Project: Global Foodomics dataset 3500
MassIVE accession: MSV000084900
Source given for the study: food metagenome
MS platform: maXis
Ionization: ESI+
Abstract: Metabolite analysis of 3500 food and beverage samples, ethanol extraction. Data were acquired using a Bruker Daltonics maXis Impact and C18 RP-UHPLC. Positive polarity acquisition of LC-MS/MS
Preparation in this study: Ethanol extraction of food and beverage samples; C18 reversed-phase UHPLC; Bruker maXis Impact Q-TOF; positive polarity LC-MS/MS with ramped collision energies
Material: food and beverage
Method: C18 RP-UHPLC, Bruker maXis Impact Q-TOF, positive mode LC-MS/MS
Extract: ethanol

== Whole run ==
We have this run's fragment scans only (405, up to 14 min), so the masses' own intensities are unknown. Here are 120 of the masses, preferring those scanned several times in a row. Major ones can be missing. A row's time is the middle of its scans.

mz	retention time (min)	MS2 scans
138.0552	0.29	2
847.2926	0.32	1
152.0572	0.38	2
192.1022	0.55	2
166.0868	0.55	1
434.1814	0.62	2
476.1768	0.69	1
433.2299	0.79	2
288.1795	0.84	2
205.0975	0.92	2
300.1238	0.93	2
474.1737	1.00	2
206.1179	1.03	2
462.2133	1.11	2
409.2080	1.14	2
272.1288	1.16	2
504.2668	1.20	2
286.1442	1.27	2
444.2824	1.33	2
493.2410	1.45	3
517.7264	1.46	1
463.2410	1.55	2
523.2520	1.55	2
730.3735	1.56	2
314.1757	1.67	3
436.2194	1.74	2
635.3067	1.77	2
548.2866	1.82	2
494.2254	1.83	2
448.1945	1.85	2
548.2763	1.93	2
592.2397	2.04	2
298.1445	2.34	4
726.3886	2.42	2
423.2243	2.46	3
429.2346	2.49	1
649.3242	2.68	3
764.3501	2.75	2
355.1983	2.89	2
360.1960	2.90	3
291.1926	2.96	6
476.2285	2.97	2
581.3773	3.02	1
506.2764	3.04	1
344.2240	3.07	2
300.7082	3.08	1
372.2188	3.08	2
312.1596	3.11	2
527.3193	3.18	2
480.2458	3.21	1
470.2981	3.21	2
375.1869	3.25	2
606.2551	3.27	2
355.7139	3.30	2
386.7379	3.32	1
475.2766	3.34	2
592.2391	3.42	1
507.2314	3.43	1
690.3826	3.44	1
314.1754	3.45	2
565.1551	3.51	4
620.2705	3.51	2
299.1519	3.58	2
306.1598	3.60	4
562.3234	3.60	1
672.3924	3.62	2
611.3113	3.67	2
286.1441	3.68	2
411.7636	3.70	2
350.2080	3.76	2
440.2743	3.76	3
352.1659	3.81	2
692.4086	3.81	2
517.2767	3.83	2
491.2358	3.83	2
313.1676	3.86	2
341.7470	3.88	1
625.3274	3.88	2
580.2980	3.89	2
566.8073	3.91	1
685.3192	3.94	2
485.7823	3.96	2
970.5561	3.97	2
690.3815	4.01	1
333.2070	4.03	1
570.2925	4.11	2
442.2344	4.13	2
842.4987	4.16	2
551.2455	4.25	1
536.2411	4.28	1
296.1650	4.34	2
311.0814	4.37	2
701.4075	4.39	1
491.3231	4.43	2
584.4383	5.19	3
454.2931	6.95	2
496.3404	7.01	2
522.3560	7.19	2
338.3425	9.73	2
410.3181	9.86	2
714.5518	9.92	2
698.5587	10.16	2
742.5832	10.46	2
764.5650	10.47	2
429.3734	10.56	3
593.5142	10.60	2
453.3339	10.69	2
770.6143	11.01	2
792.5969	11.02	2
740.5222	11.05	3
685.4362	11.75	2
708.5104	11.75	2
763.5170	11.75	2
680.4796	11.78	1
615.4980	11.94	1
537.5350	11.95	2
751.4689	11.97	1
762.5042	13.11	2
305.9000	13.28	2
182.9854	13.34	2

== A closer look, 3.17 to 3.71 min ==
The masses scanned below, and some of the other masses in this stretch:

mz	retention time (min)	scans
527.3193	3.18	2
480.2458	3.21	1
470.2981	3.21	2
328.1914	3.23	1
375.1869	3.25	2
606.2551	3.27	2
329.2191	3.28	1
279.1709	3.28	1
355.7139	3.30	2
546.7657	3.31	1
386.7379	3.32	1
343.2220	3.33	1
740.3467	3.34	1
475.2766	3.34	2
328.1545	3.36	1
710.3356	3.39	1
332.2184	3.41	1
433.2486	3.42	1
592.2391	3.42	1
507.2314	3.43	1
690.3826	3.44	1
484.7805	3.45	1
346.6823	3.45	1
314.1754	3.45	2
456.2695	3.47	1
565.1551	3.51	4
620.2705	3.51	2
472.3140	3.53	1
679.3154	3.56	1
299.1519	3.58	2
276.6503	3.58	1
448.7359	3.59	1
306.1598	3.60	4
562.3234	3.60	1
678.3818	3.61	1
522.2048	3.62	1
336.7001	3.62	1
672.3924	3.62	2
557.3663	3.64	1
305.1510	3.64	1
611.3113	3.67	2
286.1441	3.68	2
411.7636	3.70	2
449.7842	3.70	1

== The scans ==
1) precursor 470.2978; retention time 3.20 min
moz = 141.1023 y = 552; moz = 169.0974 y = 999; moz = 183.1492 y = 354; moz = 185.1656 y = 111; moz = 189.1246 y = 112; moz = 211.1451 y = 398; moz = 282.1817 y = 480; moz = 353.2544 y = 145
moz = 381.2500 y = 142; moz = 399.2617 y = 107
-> C22H40N5O6+; most likely C22H39N5O6 as [M+H]+. No structure assigned. (p = 0.98). Likely class: Polypeptides.
Annotated peaks:
m/z 141.1023 C7H13N2O+
m/z 169.0974 C8H13N2O2+
m/z 183.1492 C10H19N2O+
m/z 185.1656 C10H21N2O+
m/z 189.1246 C8H17N2O3+
m/z 211.1451 C11H19N2O2+
m/z 282.1817 C14H24N3O3+
m/z 353.2544 C18H33N4O3+
m/z 381.2500 C19H33N4O4+ (loss of C3H7NO2)
m/z 399.2617 C19H35N4O5+ (loss of C3H5NO)

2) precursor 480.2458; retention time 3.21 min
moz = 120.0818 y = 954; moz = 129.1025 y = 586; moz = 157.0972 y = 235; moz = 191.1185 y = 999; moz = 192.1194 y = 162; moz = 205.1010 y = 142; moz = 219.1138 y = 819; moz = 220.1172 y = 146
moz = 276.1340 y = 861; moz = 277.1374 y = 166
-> Best ion formula, uncertain: C22H34N5O7+. (p = 0.54). Likely class: Polypeptides.
Annotated peaks:
m/z 120.0818 C8H10N+
m/z 129.1025 C6H13N2O+
m/z 157.0972 C7H13N2O2+
m/z 191.1185 C11H15N2O+
m/z 205.1010 C16H13+
m/z 219.1138 C12H15N2O2+
m/z 276.1340 C14H18N3O3+

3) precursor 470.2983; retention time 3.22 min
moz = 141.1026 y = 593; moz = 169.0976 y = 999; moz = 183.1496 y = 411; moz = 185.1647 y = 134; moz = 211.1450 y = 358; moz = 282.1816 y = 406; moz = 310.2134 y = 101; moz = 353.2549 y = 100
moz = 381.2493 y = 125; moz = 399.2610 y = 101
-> C22H40N5O6+; most likely C22H39N5O6 as [M+H]+. No structure assigned. (p = 0.99). Likely class: Polypeptides.
Annotated peaks:
m/z 141.1026 C7H13N2O+
m/z 169.0976 C8H13N2O2+
m/z 183.1496 C10H19N2O+
m/z 185.1647 C10H21N2O+
m/z 211.1450 C11H19N2O2+
m/z 282.1816 C14H24N3O3+
m/z 310.2134 C16H28N3O3+
m/z 353.2549 C18H33N4O3+
m/z 381.2493 C19H33N4O4+ (loss of C3H7NO2)
m/z 399.2610 C19H35N4O5+ (loss of C3H5NO)

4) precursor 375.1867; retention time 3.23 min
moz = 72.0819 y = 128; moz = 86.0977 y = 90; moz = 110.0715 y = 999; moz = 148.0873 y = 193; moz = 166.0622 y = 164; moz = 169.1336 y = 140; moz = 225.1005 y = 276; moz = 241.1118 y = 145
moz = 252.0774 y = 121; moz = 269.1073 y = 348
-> Small ions: 148.0873 C8H10N3+, 110.0715 C5H8N3+. Possible markers: 110.0715 (histidine immonium).

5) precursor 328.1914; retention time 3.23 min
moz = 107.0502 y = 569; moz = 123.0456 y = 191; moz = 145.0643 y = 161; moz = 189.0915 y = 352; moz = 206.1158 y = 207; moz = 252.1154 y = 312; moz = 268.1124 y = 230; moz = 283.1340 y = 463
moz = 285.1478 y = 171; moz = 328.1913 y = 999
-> Neutral losses: C2H7N to 283.1340. Small ions: 107.0502 C7H7O+.

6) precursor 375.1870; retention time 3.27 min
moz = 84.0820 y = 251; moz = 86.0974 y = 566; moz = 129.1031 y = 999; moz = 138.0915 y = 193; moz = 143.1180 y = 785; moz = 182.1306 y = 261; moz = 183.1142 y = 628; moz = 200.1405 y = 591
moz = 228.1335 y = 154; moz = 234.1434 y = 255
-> Small ions: 129.1031 C6H13N2O+, 86.0974 C5H12N+. Possible markers: 86.0974 (leucine or isoleucine immonium).

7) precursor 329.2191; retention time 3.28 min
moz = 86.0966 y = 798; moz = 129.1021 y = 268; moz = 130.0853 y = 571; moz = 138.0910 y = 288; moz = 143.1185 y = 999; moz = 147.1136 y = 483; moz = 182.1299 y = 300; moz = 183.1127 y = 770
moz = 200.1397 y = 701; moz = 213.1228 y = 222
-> Best ion formula, uncertain: C15H29N4O4+. (p = 0.55).
Annotated peaks:
m/z 86.0966 C5H12N+
m/z 129.1021 C6H13N2O+
m/z 138.0910 C8H12NO+
m/z 143.1185 C7H15N2O+
m/z 147.1136 C6H15N2O2+
m/z 182.1299 C9H16N3O+
m/z 183.1127 C9H15N2O2+
m/z 200.1397 C9H18N3O2+

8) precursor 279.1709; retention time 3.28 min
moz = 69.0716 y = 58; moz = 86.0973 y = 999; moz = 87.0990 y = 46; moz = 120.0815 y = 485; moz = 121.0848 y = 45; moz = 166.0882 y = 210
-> H-Leu-Phe-OH, C15H22N2O3, [M+H]+, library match (level 2). SMILES C(Cc1ccccc1)(NC(=O)C(N)CC(C)C)C(=O)O Isomers are not excluded. Belongs to Organic acids and derivatives > Carboxylic acids and derivatives.
Annotated peaks:
m/z 86.0973 C5H12N+
m/z 120.0815 C8H10N+

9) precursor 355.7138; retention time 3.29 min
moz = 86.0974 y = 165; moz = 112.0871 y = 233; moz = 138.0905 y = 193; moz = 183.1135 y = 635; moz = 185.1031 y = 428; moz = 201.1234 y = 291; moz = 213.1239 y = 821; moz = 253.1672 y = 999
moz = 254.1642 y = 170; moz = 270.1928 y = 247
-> Small ions: 112.0871 C5H10N3+, 86.0974 C5H12N+. Possible markers: 86.0974 (leucine or isoleucine immonium).

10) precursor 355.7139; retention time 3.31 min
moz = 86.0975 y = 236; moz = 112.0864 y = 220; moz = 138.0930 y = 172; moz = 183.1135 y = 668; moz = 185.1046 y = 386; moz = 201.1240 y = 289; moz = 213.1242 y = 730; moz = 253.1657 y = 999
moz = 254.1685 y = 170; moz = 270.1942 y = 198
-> No confident match or formula.

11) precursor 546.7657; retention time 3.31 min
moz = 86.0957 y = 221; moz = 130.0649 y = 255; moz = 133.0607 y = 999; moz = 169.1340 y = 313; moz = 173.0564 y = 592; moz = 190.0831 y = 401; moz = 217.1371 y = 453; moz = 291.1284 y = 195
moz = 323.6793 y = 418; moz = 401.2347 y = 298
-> Small ions: 173.0564 C6H9N2O4+, 169.1340 C9H17N2O+, 130.0649 C9H8N+. Possible markers: 130.0649 (indole methylene).

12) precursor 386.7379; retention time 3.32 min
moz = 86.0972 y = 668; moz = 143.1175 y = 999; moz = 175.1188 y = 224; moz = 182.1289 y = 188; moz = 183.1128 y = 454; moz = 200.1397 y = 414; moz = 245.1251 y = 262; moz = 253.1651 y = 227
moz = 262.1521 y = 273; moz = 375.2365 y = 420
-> Small ions: 86.0972 C5H12N+. Possible markers: 86.0972 (leucine or isoleucine immonium).

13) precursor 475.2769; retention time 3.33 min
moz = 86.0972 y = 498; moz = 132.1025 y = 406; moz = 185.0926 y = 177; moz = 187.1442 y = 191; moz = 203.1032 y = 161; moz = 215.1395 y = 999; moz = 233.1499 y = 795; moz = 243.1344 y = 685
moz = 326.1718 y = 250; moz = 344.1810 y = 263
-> Small ions: 132.1025 C6H14NO2+, 86.0972 C5H12N+. Possible markers: 86.0972 (leucine or isoleucine immonium).

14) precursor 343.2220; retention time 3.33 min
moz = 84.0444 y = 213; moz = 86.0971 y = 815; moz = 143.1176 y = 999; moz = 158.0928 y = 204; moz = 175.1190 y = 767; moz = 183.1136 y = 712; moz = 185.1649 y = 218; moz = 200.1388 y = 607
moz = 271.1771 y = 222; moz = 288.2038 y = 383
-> Best ion formula, uncertain: C17H31N2O5+. This scan alone may not settle the call. (p = 0.57).
Annotated peaks:
m/z 84.0444 C4H6NO+
m/z 86.0971 C5H12N+
m/z 143.1176 C7H15N2O+
m/z 183.1136 C9H15N2O2+
m/z 185.1649 C10H21N2O+

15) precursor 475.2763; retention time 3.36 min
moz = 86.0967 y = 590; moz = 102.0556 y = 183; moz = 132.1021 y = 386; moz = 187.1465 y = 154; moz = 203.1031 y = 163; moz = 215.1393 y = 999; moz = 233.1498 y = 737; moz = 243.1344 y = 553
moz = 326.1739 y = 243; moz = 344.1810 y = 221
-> Small ions: 102.0556 C4H8NO2+, 86.0967 C5H12N+. Possible markers: 86.0967 (leucine or isoleucine immonium).

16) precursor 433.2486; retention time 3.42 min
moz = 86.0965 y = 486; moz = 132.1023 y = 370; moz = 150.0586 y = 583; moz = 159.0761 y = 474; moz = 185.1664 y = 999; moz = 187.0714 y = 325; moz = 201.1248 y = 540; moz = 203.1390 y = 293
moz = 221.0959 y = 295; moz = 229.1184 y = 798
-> Best ion formula, uncertain: C19H37N4O5S+. (p = 0.68).
Candidates for C19H36N4O5S [M+H]+, with the chance of each:
CSCCC(NC(=O)C(C)NC(=O)C(NC(=O)C(N)CC(C)C)C(C)C)C(=O)O (in silico) (0.04)
CCC(C)C(NC(=O)C(N)C(C)C)C(=O)NC(C)C(=O)NC(CCSC)C(=O)O (in silico) (0.03)
CCC(C)C(N)C(=O)NC(C(=O)NC(C)C(=O)NC(CCSC)C(=O)O)C(C)C (in silico) (0.03)
other (0.90)
Annotated peaks:
m/z 86.0965 C5H12N+
m/z 132.1023 C6H14NO2+
m/z 150.0586 C5H12NO2S+
m/z 159.0761 C6H11N2O3+
m/z 185.1664 C10H21N2O+
m/z 187.0714 C7H11N2O4+
m/z 201.1248 C9H17N2O3+
m/z 203.1390 C9H19N2O3+
m/z 229.1184 C10H17N2O4+

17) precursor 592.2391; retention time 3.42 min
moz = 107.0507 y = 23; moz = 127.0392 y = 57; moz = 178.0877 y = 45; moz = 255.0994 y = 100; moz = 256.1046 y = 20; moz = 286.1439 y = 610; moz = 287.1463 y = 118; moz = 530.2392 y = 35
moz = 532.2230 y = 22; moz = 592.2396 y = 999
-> C29H38NO12+; most likely C29H37NO12 as [M+H]+. No structure assigned. (p = 0.96).
Annotated peaks:
m/z 127.0392 C6H7O3+
m/z 178.0877 C10H12NO2+
m/z 286.1439 C17H20NO3+
m/z 530.2392 C28H36NO9+ (loss of CH2O3)
m/z 592.2396 C29H38NO12+ (precursor)

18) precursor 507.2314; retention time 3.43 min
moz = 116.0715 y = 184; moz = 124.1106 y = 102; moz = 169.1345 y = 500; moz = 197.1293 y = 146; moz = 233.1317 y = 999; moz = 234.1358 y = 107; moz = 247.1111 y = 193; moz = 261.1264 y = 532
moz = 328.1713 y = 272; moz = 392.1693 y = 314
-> Small ions: 169.1345 C9H17N2O+, 116.0715 C5H10NO2+.

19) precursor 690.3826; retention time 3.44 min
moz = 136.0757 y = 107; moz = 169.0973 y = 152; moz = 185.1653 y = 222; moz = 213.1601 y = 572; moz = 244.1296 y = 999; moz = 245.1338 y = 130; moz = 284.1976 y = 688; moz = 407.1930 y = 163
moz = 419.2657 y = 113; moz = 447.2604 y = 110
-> Best ion formula, uncertain: C33H52N7O9+. (p = 0.82).
Annotated peaks:
m/z 136.0757 C8H10NO+
m/z 169.0973 C8H13N2O2+
m/z 185.1653 C10H21N2O+
m/z 213.1601 C11H21N2O2+
m/z 244.1296 C10H18N3O4+
m/z 284.1976 C14H26N3O3+
m/z 407.1930 C19H27N4O6+

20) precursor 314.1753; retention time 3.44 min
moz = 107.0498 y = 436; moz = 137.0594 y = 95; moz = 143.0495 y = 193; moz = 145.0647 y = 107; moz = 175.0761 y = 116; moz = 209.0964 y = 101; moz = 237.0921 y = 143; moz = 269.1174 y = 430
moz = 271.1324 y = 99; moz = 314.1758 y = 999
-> The ion is C19H24NO3+. (p = 1.00). Likely class: Isoquinolines and derivatives.
Annotated peaks:
m/z 107.0498 C7H7O+
m/z 137.0594 C8H9O2+
m/z 143.0495 C10H7O+
m/z 145.0647 C10H9O+
m/z 175.0761 C11H11O2+
m/z 209.0964 C15H13O+
m/z 237.0921 C16H13O2+
m/z 269.1174 C17H17O3+ (loss of C2H7N)
m/z 314.1758 C19H24NO3+ (precursor)

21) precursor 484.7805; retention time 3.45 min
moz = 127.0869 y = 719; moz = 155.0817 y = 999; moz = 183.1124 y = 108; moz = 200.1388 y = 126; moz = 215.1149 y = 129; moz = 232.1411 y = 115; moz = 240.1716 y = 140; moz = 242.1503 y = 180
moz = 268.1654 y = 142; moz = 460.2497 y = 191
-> Small ions: 127.0869 C6H11N2O+.

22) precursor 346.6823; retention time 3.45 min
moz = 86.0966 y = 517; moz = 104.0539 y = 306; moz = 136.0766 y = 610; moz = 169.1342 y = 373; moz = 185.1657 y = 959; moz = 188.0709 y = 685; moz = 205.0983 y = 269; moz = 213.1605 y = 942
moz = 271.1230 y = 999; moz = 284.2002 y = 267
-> Small ions: 136.0766 C8H10NO+, 86.0966 C5H12N+. Possible markers: 136.0766 (tyrosine immonium), 86.0966 (leucine or isoleucine immonium).

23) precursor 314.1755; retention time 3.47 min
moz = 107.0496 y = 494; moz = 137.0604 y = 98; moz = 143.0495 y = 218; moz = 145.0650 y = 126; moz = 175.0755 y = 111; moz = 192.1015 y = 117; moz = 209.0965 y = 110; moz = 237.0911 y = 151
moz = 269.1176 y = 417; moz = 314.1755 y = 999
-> The ion is C19H24NO3+. (p = 1.00). Likely class: Isoquinolines and derivatives.
Annotated peaks:
m/z 107.0496 C7H7O+
m/z 137.0604 C8H9O2+
m/z 143.0495 C10H7O+
m/z 145.0650 C10H9O+
m/z 175.0755 C11H11O2+
m/z 209.0965 C15H13O+
m/z 237.0911 C16H13O2+
m/z 269.1176 C17H17O3+ (loss of C2H7N)
m/z 314.1755 C19H24NO3+ (precursor)

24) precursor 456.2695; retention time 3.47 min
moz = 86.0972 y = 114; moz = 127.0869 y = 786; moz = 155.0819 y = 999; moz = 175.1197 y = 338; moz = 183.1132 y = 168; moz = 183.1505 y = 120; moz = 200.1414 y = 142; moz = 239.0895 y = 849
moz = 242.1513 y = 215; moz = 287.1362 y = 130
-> Small ions: 155.0819 C7H11N2O2+, 127.0869 C6H11N2O+, 86.0972 C5H12N+.

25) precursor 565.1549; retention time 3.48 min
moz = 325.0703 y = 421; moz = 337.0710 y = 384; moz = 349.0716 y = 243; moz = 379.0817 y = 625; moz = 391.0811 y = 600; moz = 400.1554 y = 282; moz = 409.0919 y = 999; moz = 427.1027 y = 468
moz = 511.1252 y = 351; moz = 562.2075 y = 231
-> The ion is C26H29O14+. This scan alone may not settle the call.

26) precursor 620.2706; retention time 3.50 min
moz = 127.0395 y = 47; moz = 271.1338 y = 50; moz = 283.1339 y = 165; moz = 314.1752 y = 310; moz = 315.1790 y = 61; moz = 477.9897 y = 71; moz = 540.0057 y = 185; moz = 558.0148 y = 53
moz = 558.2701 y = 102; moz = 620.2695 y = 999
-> Small ions: 127.0395 C6H7O3+.

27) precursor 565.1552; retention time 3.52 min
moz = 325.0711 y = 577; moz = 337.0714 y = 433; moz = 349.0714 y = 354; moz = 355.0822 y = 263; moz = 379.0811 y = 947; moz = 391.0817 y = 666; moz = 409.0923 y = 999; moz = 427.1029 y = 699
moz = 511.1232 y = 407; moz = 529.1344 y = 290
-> The ion is C26H29O14+. (p = 1.00). Likely class: Flavonoids.
Annotated peaks:
m/z 325.0711 C18H13O6+
m/z 337.0714 C19H13O6+
m/z 355.0822 C19H15O7+
m/z 427.1029 C22H19O9+
m/z 511.1232 C26H23O11+ (loss of 3 H2O)
m/z 529.1344 C26H25O12+ (loss of 2 H2O)

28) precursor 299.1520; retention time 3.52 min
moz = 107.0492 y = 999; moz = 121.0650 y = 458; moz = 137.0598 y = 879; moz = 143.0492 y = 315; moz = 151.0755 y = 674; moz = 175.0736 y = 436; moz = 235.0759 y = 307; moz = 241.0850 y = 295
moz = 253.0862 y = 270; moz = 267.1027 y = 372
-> Formula candidates: C16H19N4O2+ 0.12.

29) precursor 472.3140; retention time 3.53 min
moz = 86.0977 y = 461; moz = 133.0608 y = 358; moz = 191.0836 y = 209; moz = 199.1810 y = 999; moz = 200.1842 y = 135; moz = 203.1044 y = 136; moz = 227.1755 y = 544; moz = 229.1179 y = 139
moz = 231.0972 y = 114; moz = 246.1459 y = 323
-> C22H42N5O6+; most likely C22H41N5O6 as [M+H]+. No structure assigned. (p = 0.95). Likely class: Polypeptides.
Annotated peaks:
m/z 86.0977 C5H12N+
m/z 133.0608 C4H9N2O3+
m/z 199.1810 C11H23N2O+
m/z 227.1755 C12H23N2O2+
m/z 229.1179 C8H15N5O3+•
m/z 231.0972 C7H13N5O4+•
m/z 246.1459 C10H20N3O4+

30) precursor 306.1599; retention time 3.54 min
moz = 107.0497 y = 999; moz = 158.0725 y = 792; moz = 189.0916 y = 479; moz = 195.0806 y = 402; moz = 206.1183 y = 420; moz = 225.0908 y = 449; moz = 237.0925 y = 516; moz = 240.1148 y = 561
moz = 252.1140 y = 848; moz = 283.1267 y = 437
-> Reads as calcium adduct ion (CaC13H27N2O2Na+). (p = 0.56)

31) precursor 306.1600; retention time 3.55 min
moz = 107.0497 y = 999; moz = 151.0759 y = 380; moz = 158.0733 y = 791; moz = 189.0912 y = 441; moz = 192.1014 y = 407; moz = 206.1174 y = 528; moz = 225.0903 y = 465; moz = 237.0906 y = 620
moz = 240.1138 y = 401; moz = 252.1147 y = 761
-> Reads as calcium adduct ion (CaC13H27N2O2Na+). (p = 0.56)

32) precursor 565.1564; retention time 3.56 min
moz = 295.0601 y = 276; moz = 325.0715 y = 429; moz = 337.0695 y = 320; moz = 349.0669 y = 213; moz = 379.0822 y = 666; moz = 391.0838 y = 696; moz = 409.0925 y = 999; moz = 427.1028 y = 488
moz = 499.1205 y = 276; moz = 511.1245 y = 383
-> The ion is C26H29O14+. This scan alone may not settle the call.

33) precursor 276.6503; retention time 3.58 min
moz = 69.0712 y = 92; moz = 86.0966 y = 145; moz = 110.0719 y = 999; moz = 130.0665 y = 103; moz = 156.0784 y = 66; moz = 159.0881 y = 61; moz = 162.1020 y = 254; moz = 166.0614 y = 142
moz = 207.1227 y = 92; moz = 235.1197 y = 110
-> Unknown.

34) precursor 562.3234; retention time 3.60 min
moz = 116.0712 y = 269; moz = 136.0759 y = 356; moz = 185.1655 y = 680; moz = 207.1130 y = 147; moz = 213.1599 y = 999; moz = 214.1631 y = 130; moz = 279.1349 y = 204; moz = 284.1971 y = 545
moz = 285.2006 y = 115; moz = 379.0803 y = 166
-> The ion is C26H45N5NaO7+. Another ion of the same compound would help confirm this. (p = 0.95).
Annotated peaks:
m/z 116.0712 C5H10NO2+
m/z 136.0759 C8H10NO+
m/z 185.1655 C10H21N2O+
m/z 207.1130 C11H15N2O2+
m/z 213.1599 C11H21N2O2+
m/z 279.1349 C14H19N2O4+
m/z 284.1971 C14H26N3O3+

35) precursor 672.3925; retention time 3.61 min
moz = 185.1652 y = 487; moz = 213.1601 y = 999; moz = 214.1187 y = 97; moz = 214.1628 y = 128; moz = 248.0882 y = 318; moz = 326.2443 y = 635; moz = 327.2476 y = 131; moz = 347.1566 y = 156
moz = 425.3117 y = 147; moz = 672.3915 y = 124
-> C30H54N7O10+; most likely C30H53N7O10 as [M+H]+. No structure assigned. (p = 0.99).
Annotated peaks:
m/z 185.1652 C10H21N2O+
m/z 213.1601 C11H21N2O2+
m/z 214.1187 C9H16N3O3+
m/z 248.0882 C8H14N3O6+
m/z 326.2443 C17H32N3O3+
m/z 672.3915 C30H54N7O10+ (precursor)

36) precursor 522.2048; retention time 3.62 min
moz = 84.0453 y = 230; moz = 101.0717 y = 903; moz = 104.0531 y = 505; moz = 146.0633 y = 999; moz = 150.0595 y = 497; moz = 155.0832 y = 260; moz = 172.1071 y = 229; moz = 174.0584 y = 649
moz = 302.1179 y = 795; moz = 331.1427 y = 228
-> Small ions: 101.0717 C4H9N2O+, 84.0453 C4H6NO+. Possible markers: 84.0453 (glutamate or glutamine fragment).

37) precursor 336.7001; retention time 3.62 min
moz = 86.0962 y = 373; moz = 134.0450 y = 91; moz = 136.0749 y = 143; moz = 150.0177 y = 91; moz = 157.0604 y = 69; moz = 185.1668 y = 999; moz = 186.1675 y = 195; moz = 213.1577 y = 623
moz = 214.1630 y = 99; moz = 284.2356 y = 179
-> Small ions: 86.0962 C5H12N+. Possible markers: 86.0962 (leucine or isoleucine immonium).

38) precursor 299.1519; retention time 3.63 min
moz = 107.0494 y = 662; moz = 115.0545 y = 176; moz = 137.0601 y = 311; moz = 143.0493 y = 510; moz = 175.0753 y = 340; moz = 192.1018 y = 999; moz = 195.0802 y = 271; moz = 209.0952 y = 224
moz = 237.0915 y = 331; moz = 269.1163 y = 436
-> Small ions: 115.0545 C9H7+, 107.0494 C7H7O+. Formula candidates: C16H19N4O2+ 0.14.

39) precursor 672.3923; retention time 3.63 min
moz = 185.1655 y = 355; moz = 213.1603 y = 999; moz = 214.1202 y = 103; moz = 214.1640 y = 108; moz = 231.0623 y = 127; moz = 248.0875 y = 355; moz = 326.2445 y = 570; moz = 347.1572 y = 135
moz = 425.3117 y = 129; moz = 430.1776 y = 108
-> C30H54N7O10+; most likely C30H53N7O10 as [M+H]+. No structure assigned. (p = 0.99).
Annotated peaks:
m/z 185.1655 C10H21N2O+
m/z 213.1603 C11H21N2O2+
m/z 214.1202 C9H16N3O3+
m/z 326.2445 C17H32N3O3+
m/z 347.1572 C13H23N4O7+

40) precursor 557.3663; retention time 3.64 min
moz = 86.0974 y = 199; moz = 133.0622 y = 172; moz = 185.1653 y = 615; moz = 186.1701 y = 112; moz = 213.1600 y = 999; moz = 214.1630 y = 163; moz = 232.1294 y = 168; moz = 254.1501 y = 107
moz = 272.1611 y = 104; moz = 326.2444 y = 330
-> C26H49N6O7+; most likely C26H48N6O7 as [M+H]+. No structure assigned. (p = 0.95).
Annotated peaks:
m/z 86.0974 C5H12N+
m/z 133.0622 C4H9N2O3+
m/z 185.1653 C10H21N2O+
m/z 213.1600 C11H21N2O2+
m/z 232.1294 C9H18N3O4+
m/z 254.1501 C12H20N3O3+
m/z 272.1611 C12H22N3O4+
m/z 326.2444 C17H32N3O3+

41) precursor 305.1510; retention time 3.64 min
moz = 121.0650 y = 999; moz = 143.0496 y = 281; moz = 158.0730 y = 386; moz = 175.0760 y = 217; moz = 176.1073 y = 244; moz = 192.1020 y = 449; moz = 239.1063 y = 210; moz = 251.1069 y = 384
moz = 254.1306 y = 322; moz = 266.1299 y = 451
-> No annotation.

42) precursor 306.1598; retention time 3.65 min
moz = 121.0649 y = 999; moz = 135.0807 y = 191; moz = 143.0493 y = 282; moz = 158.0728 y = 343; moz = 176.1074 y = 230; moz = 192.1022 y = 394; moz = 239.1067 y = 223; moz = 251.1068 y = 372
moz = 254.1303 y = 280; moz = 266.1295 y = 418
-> Reads as calcium adduct ion (CaC13H27N2O2Na+). (p = 0.59)

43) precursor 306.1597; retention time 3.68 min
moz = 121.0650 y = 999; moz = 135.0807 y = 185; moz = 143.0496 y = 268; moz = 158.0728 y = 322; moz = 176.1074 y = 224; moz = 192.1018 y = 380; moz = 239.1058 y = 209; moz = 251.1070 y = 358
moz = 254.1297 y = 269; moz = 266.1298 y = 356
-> Reads as calcium adduct ion (CaC13H27N2O2Na+). (p = 0.59)

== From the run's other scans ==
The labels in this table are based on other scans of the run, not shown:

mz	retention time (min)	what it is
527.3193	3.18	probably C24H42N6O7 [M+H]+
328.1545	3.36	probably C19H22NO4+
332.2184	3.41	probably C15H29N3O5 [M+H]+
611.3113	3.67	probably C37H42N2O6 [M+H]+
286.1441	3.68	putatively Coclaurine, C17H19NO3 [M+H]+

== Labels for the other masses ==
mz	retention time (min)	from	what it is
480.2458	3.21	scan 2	tentatively C22H34N5O7+
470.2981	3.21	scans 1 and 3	probably C22H39N5O6 [M+H]+
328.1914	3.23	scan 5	unknown
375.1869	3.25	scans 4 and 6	unknown
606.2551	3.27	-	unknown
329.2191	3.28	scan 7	tentatively C15H29N4O4+
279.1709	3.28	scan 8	putatively H-Leu-Phe-OH or an isomer, C15H22N2O3 [M+H]+
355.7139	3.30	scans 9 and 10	unknown
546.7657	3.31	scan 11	unknown
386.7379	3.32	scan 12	unknown
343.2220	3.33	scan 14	tentatively C17H31N2O5+
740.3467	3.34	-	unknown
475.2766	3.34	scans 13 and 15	unknown
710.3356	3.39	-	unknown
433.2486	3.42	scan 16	tentatively C19H37N4O5S+
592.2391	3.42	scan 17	probably C29H37NO12 [M+H]+
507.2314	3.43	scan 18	unknown
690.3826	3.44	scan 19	tentatively C33H52N7O9+
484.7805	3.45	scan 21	unknown
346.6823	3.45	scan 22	unknown
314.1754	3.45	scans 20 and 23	C19H24NO3+
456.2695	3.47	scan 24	unknown
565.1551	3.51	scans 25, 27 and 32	probably C26H29O14+
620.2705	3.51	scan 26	unknown
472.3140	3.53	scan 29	probably C22H41N5O6 [M+H]+
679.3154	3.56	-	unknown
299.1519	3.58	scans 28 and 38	unknown
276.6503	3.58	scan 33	unknown
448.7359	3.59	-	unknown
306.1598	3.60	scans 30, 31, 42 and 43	probably a calcium adduct ion
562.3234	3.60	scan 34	probably C26H45N5NaO7+
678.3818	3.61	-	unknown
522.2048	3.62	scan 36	unknown
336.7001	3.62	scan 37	unknown
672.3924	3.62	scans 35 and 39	probably C30H53N7O10 [M+H]+
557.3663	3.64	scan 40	probably C26H48N6O7 [M+H]+
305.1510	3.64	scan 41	unknown
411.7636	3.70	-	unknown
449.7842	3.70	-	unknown